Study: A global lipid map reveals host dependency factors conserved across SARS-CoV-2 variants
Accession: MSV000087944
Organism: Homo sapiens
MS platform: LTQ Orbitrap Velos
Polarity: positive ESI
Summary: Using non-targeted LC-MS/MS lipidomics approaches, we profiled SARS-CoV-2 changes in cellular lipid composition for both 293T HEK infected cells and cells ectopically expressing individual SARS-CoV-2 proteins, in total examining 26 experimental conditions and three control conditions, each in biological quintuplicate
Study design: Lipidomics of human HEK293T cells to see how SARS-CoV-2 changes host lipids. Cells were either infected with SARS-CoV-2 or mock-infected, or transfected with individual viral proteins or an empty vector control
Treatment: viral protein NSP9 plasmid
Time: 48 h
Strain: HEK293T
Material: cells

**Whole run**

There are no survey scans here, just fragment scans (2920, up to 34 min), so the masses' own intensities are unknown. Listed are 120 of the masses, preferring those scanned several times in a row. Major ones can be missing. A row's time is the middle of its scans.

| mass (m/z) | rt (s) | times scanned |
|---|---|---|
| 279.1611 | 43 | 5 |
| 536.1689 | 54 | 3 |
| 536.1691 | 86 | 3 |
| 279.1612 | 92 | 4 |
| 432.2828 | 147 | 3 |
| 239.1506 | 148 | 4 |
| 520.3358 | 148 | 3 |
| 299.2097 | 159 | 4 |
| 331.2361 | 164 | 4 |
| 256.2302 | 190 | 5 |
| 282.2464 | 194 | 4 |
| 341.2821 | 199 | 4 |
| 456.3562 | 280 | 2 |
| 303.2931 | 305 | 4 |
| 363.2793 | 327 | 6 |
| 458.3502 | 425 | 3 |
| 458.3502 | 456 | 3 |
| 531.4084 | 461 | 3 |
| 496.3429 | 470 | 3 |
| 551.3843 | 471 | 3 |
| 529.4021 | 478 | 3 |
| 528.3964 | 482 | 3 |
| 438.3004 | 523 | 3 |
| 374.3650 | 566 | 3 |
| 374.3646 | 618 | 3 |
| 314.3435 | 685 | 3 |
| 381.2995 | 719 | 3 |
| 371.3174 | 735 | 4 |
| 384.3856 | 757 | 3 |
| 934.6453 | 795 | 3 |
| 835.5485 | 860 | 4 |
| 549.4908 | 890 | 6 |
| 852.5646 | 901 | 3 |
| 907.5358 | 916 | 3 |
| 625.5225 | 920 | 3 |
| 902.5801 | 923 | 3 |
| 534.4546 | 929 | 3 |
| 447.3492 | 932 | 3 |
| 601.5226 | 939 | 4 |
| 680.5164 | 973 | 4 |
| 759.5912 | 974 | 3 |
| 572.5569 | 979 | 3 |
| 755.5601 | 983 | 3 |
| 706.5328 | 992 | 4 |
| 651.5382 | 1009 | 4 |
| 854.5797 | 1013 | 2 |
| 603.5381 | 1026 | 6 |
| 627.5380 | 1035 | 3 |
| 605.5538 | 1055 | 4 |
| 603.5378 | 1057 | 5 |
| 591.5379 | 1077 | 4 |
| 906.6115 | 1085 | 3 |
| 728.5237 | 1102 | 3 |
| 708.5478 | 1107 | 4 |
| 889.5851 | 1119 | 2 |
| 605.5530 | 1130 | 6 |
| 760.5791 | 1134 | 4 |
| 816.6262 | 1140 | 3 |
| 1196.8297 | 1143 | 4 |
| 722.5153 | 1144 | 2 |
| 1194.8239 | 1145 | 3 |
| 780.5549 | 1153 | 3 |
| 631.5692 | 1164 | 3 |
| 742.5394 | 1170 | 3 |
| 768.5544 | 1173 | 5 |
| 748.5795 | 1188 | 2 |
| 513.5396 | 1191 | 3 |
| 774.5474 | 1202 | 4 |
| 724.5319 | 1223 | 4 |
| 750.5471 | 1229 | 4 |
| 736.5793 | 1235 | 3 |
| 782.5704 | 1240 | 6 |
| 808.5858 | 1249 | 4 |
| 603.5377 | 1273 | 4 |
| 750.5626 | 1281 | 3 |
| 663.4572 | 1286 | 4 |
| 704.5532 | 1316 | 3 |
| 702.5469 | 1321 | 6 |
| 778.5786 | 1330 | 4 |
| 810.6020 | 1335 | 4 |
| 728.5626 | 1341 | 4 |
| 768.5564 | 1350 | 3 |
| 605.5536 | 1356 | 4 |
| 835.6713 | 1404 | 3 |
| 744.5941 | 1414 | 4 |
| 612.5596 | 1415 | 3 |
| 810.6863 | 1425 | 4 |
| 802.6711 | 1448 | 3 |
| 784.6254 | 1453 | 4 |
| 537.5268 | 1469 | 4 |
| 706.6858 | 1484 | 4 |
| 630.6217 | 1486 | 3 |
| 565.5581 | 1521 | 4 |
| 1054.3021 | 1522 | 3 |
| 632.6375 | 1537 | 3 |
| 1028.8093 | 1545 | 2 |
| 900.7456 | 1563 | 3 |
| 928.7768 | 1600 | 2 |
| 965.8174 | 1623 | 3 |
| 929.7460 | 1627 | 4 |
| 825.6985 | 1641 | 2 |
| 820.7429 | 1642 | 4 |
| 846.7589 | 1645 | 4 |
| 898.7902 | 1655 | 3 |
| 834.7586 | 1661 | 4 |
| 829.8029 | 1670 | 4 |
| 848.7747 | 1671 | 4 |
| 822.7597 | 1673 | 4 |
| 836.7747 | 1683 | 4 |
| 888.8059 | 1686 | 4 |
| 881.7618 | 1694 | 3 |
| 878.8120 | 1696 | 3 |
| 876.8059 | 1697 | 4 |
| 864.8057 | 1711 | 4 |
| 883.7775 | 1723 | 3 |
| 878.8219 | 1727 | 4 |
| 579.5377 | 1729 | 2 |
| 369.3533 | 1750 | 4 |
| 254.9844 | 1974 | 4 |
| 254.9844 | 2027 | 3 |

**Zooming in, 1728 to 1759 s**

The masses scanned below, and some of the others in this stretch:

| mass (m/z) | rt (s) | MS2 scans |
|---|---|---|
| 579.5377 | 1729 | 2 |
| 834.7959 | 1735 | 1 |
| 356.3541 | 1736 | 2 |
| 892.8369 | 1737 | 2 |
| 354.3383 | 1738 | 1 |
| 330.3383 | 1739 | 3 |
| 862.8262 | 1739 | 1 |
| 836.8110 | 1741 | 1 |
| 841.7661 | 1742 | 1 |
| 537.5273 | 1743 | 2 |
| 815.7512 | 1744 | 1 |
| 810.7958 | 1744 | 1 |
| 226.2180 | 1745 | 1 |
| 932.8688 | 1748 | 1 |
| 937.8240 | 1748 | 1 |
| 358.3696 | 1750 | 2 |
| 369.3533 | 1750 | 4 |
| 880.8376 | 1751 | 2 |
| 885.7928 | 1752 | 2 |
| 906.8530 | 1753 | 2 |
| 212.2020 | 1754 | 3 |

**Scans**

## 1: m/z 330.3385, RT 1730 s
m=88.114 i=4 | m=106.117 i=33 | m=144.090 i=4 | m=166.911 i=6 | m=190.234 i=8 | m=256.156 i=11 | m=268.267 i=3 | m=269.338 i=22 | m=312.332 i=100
Tentative composition C20H44NO2+.

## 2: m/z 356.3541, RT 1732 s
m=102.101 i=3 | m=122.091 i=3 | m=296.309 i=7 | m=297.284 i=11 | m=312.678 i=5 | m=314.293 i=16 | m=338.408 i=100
The ion is C22H46NO2+. Some main peaks are unassigned, so the spectrum may be mixed.

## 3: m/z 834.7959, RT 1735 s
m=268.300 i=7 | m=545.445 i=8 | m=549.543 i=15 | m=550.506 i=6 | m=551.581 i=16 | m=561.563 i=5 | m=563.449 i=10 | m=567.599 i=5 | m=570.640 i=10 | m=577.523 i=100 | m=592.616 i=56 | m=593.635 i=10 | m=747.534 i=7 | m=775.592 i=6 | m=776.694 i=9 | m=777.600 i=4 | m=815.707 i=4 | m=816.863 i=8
Tentative composition C53H104NO5+. (p = 0.83). Class: Glycerolipids.
Peak assignments:
- 551.581: C37H75O2+
- 561.563: C38H73O2+
- 577.523: C37H69O4+

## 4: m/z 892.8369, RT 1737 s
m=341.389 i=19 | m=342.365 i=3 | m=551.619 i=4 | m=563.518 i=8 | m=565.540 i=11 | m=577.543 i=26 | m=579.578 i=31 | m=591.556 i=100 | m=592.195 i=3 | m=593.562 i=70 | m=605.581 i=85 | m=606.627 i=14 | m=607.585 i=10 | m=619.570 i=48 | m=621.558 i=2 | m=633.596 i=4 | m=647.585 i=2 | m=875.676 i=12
The ion is C56H110NO6+. This scan alone may not settle the call.

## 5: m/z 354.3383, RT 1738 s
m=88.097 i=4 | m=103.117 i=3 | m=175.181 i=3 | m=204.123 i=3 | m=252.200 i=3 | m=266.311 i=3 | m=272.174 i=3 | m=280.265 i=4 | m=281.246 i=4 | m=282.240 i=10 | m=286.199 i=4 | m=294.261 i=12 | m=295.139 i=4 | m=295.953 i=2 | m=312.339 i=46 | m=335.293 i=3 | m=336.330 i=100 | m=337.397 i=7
The ion is C22H44NO2+.

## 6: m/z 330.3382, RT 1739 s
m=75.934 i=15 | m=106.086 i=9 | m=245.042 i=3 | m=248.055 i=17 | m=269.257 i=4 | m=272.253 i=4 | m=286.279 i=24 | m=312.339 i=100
Tentative composition C20H44NO2+. Some main peaks are unassigned, so the spectrum may be mixed.

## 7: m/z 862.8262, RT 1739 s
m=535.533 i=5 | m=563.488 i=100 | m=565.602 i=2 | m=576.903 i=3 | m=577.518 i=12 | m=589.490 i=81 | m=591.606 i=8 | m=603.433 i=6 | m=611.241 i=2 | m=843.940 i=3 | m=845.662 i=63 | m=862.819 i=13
Tentative composition C55H108NO5+. This scan alone may not settle the call. Some main peaks are unassigned, so the spectrum may be mixed.

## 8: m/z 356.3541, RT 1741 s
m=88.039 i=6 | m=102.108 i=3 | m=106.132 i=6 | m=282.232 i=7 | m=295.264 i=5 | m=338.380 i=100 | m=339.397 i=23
The ion is C22H46NO2+. Some main peaks are unassigned, so the spectrum may be mixed.

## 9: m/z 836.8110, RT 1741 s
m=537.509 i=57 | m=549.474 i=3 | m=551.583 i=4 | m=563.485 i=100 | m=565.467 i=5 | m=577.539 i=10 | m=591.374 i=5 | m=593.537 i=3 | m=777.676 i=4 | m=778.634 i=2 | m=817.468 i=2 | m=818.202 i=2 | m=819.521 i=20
Tentative composition C53H106NO5+. This scan alone may not settle the call. Some main peaks are unassigned, so the spectrum may be mixed.

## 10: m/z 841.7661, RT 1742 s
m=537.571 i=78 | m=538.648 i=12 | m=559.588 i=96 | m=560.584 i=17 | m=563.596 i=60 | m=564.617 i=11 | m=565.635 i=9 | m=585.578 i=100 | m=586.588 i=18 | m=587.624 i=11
The ion is C53H102NaO5+. Another ion of the same compound would help confirm this.

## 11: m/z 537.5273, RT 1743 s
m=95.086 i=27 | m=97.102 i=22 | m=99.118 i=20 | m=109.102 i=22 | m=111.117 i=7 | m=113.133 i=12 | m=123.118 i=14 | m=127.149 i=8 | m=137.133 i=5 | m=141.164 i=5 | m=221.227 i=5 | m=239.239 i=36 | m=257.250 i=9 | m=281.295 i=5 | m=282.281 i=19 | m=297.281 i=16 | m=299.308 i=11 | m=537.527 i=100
Formula candidates: C35H69O3+ 0.72. The first would be C35H68O3 as [M+H]+. Assuming C35H69O3+: peaks explained: 297.281 C19H37O2+, 239.239 C16H31O+, 221.227 C16H29+, 141.164 C10H21+, 137.133 C10H17+, 127.149 C9H19+, 123.118 C9H15+, 113.133 C8H17+, 111.117 C8H15+, 109.102 C8H13+, 99.118 C7H15+, 97.102 C7H13+, 95.086 C7H11+.

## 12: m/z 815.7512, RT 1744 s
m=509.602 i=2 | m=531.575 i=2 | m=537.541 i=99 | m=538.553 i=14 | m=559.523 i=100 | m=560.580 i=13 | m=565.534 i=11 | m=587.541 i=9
Tentative composition C51H100NaO5+. Another ion of the same compound would help confirm this.

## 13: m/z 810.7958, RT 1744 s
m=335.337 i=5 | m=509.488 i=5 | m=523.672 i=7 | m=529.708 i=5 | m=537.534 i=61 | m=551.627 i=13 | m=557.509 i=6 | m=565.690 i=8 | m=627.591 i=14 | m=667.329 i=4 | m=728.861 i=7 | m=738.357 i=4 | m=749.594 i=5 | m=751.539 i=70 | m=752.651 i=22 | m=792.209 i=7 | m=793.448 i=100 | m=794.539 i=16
Tentative composition C51H104NO5+. This scan alone may not settle the call. Some main peaks are unassigned, so the spectrum may be mixed.

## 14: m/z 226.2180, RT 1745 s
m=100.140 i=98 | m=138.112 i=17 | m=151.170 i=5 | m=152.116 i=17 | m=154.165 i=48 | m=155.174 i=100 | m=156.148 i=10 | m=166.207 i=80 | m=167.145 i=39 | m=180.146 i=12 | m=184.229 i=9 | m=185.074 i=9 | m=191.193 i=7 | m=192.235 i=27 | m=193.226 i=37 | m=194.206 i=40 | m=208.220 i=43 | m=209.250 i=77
Tentative composition C14H28NO+. This scan alone may not settle the call. Some main peaks are unassigned, so the spectrum may be mixed.

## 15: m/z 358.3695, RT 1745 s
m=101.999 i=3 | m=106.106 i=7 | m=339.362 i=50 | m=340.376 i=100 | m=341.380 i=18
Tentative composition C22H48NO2+.

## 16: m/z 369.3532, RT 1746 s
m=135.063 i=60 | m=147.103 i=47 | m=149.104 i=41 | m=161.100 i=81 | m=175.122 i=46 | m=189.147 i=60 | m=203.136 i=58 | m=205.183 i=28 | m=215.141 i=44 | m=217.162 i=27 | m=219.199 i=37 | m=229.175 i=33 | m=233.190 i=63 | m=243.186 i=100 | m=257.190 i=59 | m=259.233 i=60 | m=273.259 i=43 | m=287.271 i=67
The ion is C27H45+. This scan alone may not settle the call. Some main peaks are unassigned, so the spectrum may be mixed.

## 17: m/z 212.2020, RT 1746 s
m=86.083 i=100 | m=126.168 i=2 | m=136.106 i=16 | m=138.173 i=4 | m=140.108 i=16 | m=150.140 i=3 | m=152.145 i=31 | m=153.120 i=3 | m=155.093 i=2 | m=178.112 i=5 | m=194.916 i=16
C13H26NO+; most likely C13H25NO as [M+H]+. No structure assigned. Some main peaks are unassigned, so the spectrum may be mixed.

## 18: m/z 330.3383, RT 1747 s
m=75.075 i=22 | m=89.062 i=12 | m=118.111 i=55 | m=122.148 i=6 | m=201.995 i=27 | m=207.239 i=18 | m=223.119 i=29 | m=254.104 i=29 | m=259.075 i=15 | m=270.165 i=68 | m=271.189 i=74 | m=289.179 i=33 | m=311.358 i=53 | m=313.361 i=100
Tentative composition C20H44NO2+. Some main peaks are unassigned, so the spectrum may be mixed.

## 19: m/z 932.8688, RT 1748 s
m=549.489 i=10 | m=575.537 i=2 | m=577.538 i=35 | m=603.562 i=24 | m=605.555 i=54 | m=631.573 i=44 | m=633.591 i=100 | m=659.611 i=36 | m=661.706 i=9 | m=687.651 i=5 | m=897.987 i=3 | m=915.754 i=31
The ion is C59H114NO6+.

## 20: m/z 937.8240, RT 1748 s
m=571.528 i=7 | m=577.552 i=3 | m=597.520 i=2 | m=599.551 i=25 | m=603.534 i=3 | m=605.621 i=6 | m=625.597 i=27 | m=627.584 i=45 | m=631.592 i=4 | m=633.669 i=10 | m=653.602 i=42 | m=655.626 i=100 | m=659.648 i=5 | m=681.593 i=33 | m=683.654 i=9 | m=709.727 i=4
The ion is C59H110NaO6+. This scan alone may not settle the call.

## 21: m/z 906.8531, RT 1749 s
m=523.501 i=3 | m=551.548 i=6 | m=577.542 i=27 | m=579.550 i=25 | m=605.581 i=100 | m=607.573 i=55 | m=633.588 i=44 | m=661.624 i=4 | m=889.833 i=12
The ion is C57H112NO6+. This scan alone may not settle the call.

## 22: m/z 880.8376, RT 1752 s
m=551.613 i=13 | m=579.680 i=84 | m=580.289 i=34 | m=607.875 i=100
The ion is C55H110NO6+. Some main peaks are unassigned, so the spectrum may be mixed.

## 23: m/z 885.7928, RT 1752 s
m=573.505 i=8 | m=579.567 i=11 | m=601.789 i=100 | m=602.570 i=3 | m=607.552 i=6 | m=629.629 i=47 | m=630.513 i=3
The ion is C55H106NaO6+. This scan alone may not settle the call. Some main peaks are unassigned, so the spectrum may be mixed.

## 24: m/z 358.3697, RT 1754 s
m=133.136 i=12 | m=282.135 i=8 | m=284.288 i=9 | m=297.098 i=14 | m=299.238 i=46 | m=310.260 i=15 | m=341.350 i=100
The ion is C22H48NO2+.

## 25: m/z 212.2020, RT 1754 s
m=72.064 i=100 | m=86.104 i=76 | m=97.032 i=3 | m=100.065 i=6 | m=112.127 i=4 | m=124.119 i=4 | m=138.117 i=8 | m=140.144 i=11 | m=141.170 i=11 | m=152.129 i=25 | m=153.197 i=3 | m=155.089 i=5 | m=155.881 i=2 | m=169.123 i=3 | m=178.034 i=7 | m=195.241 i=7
Tentative composition C13H26NO+. This scan alone may not settle the call. Some main peaks are unassigned, so the spectrum may be mixed.

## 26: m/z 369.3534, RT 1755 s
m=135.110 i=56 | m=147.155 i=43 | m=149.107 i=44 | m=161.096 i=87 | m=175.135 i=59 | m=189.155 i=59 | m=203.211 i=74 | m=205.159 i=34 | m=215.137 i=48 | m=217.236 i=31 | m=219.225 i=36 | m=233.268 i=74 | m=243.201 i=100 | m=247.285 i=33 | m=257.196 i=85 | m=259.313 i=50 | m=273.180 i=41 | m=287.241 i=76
The ion is C27H45+. This scan alone may not settle the call. Some main peaks are unassigned, so the spectrum may be mixed.

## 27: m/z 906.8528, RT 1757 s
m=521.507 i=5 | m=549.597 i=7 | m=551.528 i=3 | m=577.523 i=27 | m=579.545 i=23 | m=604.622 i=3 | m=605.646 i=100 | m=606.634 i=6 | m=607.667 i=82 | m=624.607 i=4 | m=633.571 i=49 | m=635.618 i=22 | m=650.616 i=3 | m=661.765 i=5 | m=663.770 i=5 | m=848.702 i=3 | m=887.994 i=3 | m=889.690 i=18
Tentative composition C57H112NO6+.

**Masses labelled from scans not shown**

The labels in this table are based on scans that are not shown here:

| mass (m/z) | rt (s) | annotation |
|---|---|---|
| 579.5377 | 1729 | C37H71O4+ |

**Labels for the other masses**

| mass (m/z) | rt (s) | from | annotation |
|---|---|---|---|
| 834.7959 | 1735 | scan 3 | tentatively C53H104NO5+ |
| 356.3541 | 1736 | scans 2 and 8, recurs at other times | probably C22H46NO2+ (the spectrum may be mixed) (perhaps background, or a peak's tail) |
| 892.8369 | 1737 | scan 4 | probably C56H110NO6+ |
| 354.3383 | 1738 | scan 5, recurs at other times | probably C22H44NO2+ (perhaps background, or a peak's tail) |
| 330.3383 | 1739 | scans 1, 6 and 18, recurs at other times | tentatively C20H44NO2+ (perhaps background, or a peak's tail) |
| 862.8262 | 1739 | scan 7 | tentatively C55H108NO5+ (the spectrum may be mixed) |
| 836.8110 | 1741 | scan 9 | tentatively C53H106NO5+ (the spectrum may be mixed) |
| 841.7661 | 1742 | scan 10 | probably C53H102NaO5+ |
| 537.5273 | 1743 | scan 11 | unlabelled |
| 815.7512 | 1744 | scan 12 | tentatively C51H100NaO5+ |
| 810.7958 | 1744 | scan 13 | tentatively C51H104NO5+ (the spectrum may be mixed) |
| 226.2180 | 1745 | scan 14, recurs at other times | tentatively C14H28NO+ (the spectrum may be mixed) (perhaps background, or a peak's tail) |
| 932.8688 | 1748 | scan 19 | probably C59H114NO6+ |
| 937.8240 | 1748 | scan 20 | probably C59H110NaO6+ |
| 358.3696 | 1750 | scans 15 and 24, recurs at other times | tentatively C22H48NO2+ (perhaps background, or a peak's tail) |
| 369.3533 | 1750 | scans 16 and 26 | probably C27H45+ (the spectrum may be mixed) |
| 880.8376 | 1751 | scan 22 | probably C55H110NO6+ (the spectrum may be mixed) |
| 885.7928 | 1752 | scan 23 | probably C55H106NaO6+ (the spectrum may be mixed) |
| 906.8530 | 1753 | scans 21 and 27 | probably C57H112NO6+ |
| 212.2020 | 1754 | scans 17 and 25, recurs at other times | probably C13H25NO [M+H]+ (the spectrum may be mixed) (perhaps background, or a peak's tail) |